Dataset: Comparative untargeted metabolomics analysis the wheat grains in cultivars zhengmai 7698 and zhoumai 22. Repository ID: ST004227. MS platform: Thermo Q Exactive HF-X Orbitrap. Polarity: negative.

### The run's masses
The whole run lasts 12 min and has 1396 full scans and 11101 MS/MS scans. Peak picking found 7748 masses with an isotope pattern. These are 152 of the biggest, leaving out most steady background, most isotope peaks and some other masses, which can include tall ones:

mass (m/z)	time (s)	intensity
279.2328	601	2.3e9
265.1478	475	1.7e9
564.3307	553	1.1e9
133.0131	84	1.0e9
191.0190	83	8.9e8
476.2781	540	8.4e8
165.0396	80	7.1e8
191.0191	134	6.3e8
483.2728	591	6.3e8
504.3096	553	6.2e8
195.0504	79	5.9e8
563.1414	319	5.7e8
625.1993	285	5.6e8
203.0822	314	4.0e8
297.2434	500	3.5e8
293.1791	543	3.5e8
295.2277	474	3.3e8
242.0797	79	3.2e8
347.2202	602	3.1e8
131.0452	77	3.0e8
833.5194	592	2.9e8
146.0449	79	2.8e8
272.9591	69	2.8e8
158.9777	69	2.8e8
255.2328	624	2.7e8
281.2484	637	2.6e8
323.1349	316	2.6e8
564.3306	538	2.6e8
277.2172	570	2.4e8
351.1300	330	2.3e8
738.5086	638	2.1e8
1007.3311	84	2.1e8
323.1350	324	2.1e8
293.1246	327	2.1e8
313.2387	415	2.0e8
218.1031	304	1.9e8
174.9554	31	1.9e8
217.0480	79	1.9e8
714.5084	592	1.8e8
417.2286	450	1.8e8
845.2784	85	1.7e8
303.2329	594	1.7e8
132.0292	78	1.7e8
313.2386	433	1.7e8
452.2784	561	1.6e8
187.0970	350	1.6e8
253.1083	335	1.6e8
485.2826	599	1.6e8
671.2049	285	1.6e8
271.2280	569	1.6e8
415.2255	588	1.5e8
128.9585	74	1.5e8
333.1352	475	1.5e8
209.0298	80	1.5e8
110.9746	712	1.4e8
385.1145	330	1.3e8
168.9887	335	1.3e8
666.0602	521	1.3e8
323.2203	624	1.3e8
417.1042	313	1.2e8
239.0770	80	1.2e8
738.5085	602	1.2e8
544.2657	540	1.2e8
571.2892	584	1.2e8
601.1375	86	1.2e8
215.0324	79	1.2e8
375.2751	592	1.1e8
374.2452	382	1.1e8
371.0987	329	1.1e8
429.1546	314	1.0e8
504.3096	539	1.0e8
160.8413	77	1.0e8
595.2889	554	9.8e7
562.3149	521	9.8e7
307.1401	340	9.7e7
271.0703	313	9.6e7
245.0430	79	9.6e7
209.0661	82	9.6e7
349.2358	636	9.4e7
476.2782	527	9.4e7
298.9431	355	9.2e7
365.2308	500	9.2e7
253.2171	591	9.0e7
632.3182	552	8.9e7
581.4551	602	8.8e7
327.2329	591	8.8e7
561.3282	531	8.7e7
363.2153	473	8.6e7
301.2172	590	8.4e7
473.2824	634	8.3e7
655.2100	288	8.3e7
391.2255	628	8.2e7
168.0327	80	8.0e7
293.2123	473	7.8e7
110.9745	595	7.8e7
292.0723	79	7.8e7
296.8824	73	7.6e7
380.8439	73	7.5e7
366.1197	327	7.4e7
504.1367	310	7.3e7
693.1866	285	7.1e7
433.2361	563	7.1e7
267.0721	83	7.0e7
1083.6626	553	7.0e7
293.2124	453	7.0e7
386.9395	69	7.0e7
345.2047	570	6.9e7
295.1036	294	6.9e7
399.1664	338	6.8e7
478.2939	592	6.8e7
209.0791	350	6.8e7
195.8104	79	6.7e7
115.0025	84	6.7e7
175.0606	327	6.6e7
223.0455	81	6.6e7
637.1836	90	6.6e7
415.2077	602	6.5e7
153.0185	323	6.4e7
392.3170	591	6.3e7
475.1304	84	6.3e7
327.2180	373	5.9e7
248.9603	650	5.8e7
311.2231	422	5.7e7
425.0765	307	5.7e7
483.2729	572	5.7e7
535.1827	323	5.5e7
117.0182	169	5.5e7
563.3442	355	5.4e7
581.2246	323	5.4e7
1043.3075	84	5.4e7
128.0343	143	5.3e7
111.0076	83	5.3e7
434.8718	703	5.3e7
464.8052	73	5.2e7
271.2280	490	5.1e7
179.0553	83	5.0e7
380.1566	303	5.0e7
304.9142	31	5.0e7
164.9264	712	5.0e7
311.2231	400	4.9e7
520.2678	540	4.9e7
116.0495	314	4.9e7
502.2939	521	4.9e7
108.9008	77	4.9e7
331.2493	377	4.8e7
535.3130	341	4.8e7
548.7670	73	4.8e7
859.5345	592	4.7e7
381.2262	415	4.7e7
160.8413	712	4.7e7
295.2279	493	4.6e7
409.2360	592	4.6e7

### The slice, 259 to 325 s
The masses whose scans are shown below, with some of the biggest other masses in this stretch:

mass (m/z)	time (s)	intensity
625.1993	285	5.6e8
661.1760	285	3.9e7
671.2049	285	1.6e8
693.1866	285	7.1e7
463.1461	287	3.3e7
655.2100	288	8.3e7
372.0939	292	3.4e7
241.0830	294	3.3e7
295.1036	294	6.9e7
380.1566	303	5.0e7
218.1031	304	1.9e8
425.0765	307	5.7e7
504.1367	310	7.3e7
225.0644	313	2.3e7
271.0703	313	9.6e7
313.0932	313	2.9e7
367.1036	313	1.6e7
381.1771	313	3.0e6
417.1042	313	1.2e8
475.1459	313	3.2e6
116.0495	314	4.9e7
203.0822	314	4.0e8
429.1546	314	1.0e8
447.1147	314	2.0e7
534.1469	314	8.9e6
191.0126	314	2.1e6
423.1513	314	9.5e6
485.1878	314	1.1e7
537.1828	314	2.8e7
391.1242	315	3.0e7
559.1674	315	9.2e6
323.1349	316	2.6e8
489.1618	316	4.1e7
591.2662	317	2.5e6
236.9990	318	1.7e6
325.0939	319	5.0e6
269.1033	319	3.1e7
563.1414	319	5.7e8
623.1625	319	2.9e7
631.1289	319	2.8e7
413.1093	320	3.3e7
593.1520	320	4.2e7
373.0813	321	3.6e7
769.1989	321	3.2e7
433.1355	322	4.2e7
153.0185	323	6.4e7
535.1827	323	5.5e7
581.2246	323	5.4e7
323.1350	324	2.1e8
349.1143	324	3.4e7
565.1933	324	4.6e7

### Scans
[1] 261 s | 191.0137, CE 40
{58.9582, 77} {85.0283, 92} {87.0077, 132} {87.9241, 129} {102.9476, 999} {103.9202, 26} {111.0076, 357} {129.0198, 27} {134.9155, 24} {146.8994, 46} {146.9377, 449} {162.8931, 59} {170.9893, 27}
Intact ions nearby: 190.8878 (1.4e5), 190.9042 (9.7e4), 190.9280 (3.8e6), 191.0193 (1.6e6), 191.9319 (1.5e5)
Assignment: No confident formula. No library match. The spectrum may be mixed.

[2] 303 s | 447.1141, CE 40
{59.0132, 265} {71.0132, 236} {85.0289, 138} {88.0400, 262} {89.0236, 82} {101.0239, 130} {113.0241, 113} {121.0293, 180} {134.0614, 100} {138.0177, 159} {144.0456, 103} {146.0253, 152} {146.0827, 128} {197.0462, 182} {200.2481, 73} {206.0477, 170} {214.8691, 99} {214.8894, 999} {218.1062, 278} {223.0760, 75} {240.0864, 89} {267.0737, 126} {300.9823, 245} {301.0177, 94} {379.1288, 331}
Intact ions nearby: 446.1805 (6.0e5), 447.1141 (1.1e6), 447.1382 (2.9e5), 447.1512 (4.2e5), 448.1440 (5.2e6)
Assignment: No confident formula. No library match.

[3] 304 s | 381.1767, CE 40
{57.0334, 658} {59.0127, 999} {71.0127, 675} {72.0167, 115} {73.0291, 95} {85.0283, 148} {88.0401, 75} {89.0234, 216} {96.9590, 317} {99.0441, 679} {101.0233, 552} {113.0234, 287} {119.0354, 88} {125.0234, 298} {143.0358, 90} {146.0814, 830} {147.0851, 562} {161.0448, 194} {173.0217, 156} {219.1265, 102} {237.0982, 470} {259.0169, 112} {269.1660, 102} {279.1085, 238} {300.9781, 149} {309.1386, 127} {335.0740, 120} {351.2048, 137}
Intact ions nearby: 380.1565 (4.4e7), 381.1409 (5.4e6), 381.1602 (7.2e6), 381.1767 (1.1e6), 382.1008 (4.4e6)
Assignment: Ion formula C16H29O10-; adduct and structure open. (p = 0.91).
Peak formulas, by exact mass: 57.0334: C3H5O-; 59.0127: C2H3O2-; 71.0127: C3H3O2-; 73.0291: C3H5O2-; 85.0283: C4H5O2-; 89.0234: C3H5O3-; 99.0441: C5H7O2-; 101.0233: C4H5O3-; 113.0234: C5H5O3-; 125.0234: C6H5O3-; 161.0448: C6H9O5-

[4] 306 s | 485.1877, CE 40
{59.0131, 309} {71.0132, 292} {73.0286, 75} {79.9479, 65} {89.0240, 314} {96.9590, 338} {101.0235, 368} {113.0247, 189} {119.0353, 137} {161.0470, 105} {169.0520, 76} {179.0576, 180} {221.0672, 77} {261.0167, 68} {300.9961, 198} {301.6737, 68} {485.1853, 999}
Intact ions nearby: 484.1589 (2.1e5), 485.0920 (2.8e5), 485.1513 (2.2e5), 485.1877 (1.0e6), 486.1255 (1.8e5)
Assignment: Ion formula C19H33O14-; adduct and structure open. This scan alone may not settle the call.

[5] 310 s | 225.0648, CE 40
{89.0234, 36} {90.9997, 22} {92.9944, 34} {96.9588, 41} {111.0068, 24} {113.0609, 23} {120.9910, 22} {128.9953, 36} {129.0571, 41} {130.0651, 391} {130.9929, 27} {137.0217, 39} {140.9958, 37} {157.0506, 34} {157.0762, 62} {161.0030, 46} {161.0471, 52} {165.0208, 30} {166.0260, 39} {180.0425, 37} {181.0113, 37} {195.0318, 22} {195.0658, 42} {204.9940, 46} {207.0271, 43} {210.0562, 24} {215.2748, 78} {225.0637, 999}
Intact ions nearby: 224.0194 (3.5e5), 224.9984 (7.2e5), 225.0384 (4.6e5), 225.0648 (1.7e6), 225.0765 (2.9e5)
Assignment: Ion formula C11H10N2NaO2-; adduct and structure open. This ion alone may not settle the call. (p = 0.98).
Peak formulas, by exact mass: 92.9944: C3H2NaO2-; 129.0571: C9H7N-•; 130.0651: C9H8N- (loss of C2H2NNaO2); 157.0762: C10H9N2- (loss of CHNaO2); 161.0471: C9H7NO2-•; 166.0260: C9H5NNaO- (loss of C2H5NO); 180.0425: C10H7NNaO- (loss of CH3NO); 225.0637: C11H10N2NaO2- (precursor)

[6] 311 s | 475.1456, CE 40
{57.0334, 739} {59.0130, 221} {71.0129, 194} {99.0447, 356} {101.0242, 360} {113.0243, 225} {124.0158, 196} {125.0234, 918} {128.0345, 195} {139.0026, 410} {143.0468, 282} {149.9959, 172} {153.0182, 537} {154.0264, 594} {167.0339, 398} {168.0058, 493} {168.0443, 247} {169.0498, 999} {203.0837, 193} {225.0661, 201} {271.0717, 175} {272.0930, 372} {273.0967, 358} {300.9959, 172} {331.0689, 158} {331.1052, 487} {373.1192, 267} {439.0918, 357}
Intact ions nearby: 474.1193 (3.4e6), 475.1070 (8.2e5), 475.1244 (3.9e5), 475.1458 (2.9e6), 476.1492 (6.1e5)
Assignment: Ion formula C20H27O13-; adduct and structure open. (p = 1.00).
Peak formulas, by exact mass: 57.0334: C3H5O-; 59.0130: C2H3O2-; 71.0129: C3H3O2-; 99.0447: C5H7O2-; 101.0242: C4H5O3-; 113.0243: C5H5O3-; 124.0158: C6H4O3-•; 125.0234: C6H5O3-; 153.0182: C7H5O4-; 154.0264: C7H6O4-•; 167.0339: C8H7O4-; 168.0058: C7H4O5-•; 169.0498: C8H9O4-; 273.0967: C12H17O7-

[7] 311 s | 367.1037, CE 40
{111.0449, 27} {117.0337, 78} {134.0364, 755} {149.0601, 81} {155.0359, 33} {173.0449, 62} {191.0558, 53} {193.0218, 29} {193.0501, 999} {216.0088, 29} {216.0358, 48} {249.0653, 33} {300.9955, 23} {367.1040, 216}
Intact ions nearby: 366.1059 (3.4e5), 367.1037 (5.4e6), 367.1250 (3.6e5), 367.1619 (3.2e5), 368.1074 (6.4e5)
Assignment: Putatively 3-O-Feruloylquinic acid (C17H20O9, [M-H]-): COc1cc(C=CC(=O)OC2CC(O)(C(=O)O)CC(O)C2O)ccc1O.
Peak formulas, by exact mass: 111.0449: C6H7O2-; 117.0337: C8H5O-; 134.0364: C8H6O2-•; 149.0601: C9H9O2-; 173.0449: C7H9O5-; 191.0558: C7H11O6- quinate; 193.0501: C10H9O4-; 367.1040: C17H19O9- (precursor)

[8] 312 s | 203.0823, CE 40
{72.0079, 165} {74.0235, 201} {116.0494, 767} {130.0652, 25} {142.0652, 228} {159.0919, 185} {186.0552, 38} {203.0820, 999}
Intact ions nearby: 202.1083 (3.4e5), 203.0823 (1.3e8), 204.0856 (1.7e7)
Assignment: [M-H]- of Tryptophan (C11H12N2O2); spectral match. NC(Cc1c[nH]c2ccccc12)C(=O)O.
Peak formulas, by exact mass: 72.0079: C2H2NO2-; 74.0235: C2H4NO2- glycinate; 116.0494: C8H6N- (loss of C3H5NO2); 130.0652: C9H8N- (loss of C2H3NO2); 142.0652: C10H8N- (loss of CH3NO2); 159.0919: C10H11N2- (loss of CO2); 186.0552: C11H8NO2- (loss of NH3); 203.0820: C11H11N2O2- (precursor)

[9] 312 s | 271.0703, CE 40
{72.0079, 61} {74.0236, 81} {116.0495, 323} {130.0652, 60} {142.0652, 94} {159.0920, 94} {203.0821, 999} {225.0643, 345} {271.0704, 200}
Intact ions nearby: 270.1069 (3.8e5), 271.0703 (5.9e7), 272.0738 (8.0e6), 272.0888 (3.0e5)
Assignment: Elutes with scan 8, and together they fit one molecule, C11H12N2O2, as [M-H]- there and [M-H+HCOONa]- here. The ion is then C12H12N2NaO4-.
Peak formulas, by exact mass: 72.0079: C2H2NO2-; 74.0236: C2H4NO2-; 116.0495: C8H6N-; 130.0652: C9H8N-; 142.0652: C10H8N-; 159.0920: C10H11N2-; 203.0821: C11H11N2O2- (loss of CHNaO2); 271.0704: C12H12N2NaO4- (precursor)

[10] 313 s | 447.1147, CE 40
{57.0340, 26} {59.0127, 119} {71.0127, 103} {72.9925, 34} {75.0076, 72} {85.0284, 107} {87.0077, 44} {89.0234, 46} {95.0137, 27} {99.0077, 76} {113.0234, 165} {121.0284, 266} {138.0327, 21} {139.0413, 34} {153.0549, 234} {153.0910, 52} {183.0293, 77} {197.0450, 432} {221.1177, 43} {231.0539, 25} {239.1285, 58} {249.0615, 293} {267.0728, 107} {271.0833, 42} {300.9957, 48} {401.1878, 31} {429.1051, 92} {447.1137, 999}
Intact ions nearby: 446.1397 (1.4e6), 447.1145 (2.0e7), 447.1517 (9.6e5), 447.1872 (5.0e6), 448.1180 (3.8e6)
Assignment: Ion formula C18H23O13-; adduct and structure open. (p = 1.00). Likely class: Tannins.
Peak formulas, by exact mass: 57.0340: C3H5O-; 59.0127: C2H3O2-; 71.0127: C3H3O2-; 72.9925: C2HO3-; 75.0076: C2H3O3-; 85.0284: C4H5O2-; 87.0077: C3H3O3-; 89.0234: C3H5O3-; 95.0137: C5H3O2-; 99.0077: C4H3O3-; 113.0234: C5H5O3-; 121.0284: C7H5O2-; 153.0549: C8H9O3-; 153.0910: C9H13O2-; 183.0293: C8H7O5-; 197.0450: C9H9O5-; 221.1177: C13H17O3-; 447.1137: C18H23O13- (precursor)

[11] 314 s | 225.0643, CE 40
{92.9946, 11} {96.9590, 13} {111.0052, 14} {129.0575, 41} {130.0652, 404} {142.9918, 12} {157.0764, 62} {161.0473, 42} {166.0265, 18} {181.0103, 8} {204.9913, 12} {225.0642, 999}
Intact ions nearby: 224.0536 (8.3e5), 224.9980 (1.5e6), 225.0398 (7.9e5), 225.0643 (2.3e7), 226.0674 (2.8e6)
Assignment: Elutes with scan 8, and the two masses fit one molecule, C11H12N2O2, as [M-H]- there and [M+Na-2H]- here. The ion is then C11H10N2NaO2-.
Peak formulas, by exact mass: 129.0575: C9H7N-•; 130.0652: C9H8N- (loss of C2H2NNaO2); 157.0764: C10H9N2- (loss of CHNaO2); 161.0473: C9H7NO2-•; 166.0265: C9H5NNaO- (loss of C2H5NO); 225.0642: C11H10N2NaO2- (precursor)

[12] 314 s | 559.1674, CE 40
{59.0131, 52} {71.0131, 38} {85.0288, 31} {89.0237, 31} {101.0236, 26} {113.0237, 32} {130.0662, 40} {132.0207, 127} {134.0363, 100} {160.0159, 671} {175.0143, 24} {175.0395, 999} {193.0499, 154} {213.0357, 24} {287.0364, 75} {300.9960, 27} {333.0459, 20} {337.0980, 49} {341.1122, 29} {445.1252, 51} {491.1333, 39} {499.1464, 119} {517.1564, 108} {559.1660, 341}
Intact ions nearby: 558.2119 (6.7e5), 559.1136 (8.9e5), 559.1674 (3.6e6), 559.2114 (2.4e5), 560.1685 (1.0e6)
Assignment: Ion formula C24H31O15-; adduct and structure open. (p = 1.00).
Peak formulas, by exact mass: 59.0131: C2H3O2-; 134.0363: C8H6O2-•; 175.0395: C10H7O3-; 193.0499: C10H9O4-; 559.1660: C24H31O15- (precursor)

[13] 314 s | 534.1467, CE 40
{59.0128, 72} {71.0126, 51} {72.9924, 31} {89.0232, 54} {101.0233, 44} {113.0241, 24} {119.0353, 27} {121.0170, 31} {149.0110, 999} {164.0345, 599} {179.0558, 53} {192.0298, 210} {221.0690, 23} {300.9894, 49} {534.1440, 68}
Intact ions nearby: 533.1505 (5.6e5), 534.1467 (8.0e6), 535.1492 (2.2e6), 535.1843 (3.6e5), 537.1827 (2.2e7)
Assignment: Ion formula C21H28NO15-; adduct and structure open. (p = 1.00). Likely class: Benzoxazines.
Peak formulas, by exact mass: 59.0128: C2H3O2-; 71.0126: C3H3O2-; 89.0232: C3H5O3-; 101.0233: C4H5O3-; 164.0345: C8H6NO3-; 179.0558: C6H11O6-; 192.0298: C9H6NO4-; 534.1440: C21H28NO15- (precursor)

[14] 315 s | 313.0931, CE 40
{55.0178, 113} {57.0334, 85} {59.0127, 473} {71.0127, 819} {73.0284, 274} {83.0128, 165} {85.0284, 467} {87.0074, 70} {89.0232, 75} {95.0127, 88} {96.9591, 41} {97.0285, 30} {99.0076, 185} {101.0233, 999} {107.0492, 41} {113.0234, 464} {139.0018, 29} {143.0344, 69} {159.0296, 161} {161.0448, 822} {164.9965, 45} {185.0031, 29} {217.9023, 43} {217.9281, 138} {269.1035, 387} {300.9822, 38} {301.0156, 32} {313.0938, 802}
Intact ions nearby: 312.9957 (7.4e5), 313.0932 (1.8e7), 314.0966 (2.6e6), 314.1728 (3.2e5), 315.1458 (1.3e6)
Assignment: No confident formula. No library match.

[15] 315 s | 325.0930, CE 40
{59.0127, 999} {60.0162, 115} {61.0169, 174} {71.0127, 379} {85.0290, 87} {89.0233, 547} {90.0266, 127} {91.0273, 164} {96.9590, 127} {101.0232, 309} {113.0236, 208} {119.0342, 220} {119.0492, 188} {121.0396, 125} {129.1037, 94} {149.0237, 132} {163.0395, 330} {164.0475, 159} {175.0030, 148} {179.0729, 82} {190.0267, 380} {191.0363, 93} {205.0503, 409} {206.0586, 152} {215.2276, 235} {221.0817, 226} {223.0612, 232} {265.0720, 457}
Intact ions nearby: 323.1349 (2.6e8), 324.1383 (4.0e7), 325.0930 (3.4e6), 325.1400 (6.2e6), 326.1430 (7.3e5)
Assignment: Ion formula C15H17O8-; adduct and structure open. This ion alone may not settle the call. (p = 0.97).
Peak formulas, by exact mass: 59.0127: C2H3O2-; 71.0127: C3H3O2-; 85.0290: C4H5O2-; 89.0233: C3H5O3-; 101.0232: C4H5O3-; 113.0236: C5H5O3-; 119.0342: C4H7O4-; 119.0492: C8H7O-; 149.0237: C8H5O3-; 163.0395: C9H7O3-; 164.0475: C9H8O3-•; 190.0267: C10H6O4-•

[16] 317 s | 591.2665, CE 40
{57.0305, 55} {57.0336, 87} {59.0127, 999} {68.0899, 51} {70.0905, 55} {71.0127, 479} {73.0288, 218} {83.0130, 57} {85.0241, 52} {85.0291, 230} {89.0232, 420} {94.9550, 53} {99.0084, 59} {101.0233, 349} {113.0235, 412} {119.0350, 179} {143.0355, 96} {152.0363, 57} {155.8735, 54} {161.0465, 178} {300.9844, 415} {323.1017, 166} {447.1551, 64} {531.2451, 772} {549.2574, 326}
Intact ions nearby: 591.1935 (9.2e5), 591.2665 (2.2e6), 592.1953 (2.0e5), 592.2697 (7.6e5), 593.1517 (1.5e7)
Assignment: Ion formula C27H43O14-; adduct and structure open. (p = 1.00).
Peak formulas, by exact mass: 57.0336: C3H5O-; 59.0127: C2H3O2-; 71.0127: C3H3O2-; 73.0288: C3H5O2-; 83.0130: C4H3O2-; 85.0291: C4H5O2-; 89.0232: C3H5O3-; 99.0084: C4H3O3-; 101.0233: C4H5O3-; 113.0235: C5H5O3-; 119.0350: C4H7O4-

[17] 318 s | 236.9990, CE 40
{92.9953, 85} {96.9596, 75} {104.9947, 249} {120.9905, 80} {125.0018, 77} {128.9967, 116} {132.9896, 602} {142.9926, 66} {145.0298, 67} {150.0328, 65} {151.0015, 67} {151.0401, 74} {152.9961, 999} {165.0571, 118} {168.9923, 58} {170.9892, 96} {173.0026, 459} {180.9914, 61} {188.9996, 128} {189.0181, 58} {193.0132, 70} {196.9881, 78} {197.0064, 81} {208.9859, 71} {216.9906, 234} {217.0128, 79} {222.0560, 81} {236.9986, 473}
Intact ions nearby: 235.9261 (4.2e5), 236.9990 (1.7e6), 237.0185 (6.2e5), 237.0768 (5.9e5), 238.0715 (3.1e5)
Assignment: Ion formula C6H3F6O3-; adduct and structure open. (p = 0.98).
Peak formulas, by exact mass: 92.9953: C3F3-; 104.9947: C4F3-; 120.9905: C4F3O-; 132.9896: C5F3O-; 142.9926: C4F5- (loss of C2H3FO3); 151.0015: C2H3F4O3- (loss of C4F2); 168.9923: C2H2F5O3- (loss of C4HF); 173.0026: C5H2F5O- (loss of CHFO2); 216.9906: C6H2F5O3- (loss of HF); 236.9986: C6H3F6O3- (precursor)

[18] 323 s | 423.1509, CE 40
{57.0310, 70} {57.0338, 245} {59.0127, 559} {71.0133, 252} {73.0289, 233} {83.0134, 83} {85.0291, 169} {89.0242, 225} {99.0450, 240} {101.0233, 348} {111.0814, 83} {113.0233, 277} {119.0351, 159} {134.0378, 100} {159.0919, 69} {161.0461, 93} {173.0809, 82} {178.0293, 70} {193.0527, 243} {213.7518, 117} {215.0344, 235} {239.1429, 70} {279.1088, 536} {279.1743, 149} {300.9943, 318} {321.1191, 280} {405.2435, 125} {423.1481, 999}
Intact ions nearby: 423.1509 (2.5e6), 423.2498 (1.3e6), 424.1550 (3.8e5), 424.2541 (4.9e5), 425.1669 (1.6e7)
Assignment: Ion formula C17H27O12-; adduct and structure open. (p = 0.99).
Peak formulas, by exact mass: 57.0338: C3H5O-; 59.0127: C2H3O2-; 71.0133: C3H3O2-; 73.0289: C3H5O2-; 83.0134: C4H3O2-; 85.0291: C4H5O2-; 89.0242: C3H5O3-; 99.0450: C5H7O2-; 101.0233: C4H5O3-; 111.0814: C7H11O-; 113.0233: C5H5O3-; 119.0351: C4H7O4-; 173.0809: C8H13O4-; 215.0344: C12H7O4-; 423.1481: C17H27O12- (precursor)

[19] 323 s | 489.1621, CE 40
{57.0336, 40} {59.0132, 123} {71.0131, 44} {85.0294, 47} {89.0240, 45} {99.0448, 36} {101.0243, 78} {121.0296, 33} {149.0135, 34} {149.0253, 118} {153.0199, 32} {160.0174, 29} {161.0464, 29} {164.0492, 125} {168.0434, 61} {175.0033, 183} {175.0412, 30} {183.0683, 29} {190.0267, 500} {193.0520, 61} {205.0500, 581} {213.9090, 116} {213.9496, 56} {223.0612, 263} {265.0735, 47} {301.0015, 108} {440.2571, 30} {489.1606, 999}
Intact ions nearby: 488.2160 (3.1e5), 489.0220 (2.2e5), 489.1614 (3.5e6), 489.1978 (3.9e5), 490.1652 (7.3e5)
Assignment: Ion formula C21H29O13-; adduct and structure open. (p = 1.00).
Peak formulas, by exact mass: 57.0336: C3H5O-; 59.0132: C2H3O2-; 71.0131: C3H3O2-; 85.0294: C4H5O2-; 89.0240: C3H5O3-; 99.0448: C5H7O2-; 101.0243: C4H5O3-; 121.0296: C7H5O2-; 190.0267: C10H6O4-•; 205.0500: C11H9O4-; 489.1606: C21H29O13- (precursor)

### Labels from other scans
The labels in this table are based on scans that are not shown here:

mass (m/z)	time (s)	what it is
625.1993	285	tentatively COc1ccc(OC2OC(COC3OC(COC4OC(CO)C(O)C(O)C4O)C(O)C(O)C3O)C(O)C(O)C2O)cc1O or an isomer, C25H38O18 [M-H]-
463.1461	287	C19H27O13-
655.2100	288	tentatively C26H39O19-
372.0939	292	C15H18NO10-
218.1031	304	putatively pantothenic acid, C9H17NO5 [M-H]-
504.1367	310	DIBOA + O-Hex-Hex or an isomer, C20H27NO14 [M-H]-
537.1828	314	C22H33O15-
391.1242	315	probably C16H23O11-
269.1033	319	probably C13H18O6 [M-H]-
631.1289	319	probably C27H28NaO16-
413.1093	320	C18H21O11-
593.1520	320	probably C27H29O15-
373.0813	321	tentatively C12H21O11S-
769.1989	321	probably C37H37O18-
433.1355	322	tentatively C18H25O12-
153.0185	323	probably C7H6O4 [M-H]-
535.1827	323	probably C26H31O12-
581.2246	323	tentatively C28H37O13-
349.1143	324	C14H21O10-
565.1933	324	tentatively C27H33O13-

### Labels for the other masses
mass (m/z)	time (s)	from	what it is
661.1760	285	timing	probably [M+Cl]- of the molecule that gives 625.1993 (C25H38O18)
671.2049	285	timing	probably [M+HCOO]- of the molecule that gives 625.1993 (C25H38O18)
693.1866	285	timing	probably [M-H+HCOONa]- of the molecule that gives 625.1993 (C25H38O18)
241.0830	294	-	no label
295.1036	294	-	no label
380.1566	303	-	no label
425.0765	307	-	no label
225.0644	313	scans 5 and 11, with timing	probably [M+Na-2H]- of the molecule that gives 203.0822 (putatively Tryptophan)
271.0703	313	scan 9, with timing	probably [M-H+HCOONa]- of the molecule that gives 203.0822 (putatively Tryptophan)
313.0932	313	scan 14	no label
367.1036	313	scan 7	putatively 3-O-Feruloylquinic acid, C17H20O9 [M-H]-
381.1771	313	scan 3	C16H29O10-
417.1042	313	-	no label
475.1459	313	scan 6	C20H27O13-
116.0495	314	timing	probably an in-source fragment of the molecule that gives 203.0822 (putatively Tryptophan)
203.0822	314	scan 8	putatively Tryptophan, C11H12N2O2 [M-H]-
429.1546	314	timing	probably [2M+Na-2H]- of the molecule that gives 203.0822 (putatively Tryptophan)
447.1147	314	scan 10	C18H23O13-
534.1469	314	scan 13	C21H28NO15-
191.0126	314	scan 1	no label
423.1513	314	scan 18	C17H27O12-
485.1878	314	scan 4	probably C19H33O14-
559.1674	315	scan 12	C24H31O15-
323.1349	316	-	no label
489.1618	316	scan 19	C21H29O13-
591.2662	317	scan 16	C27H43O14-
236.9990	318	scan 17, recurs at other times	C6H3F6O3- (perhaps background, or a peak's tail)
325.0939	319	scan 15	probably C15H17O8-
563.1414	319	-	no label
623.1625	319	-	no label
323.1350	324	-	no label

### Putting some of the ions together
- At 285 s, 4 masses probably come from one molecule, tentatively COc1ccc(OC2OC(COC3OC(COC4OC(CO)C(O)C(O)C4O)C(O)C(O)C3O)C(O)C(O)C2O)cc1O or an isomer (C25H38O18): 625.1993 [M-H]-, 671.2049 [M+HCOO]-, 661.1760 [M+Cl]- and 693.1866 [M-H+HCOONa]-.
- At 314 s, 5 masses probably come from one molecule, putatively Tryptophan (C11H12N2O2): 203.0822 [M-H]-, 225.0644 [M+Na-2H]-, 271.0703 [M-H+HCOONa]-, 429.1546 [2M+Na-2H]- and 116.0495 fragment.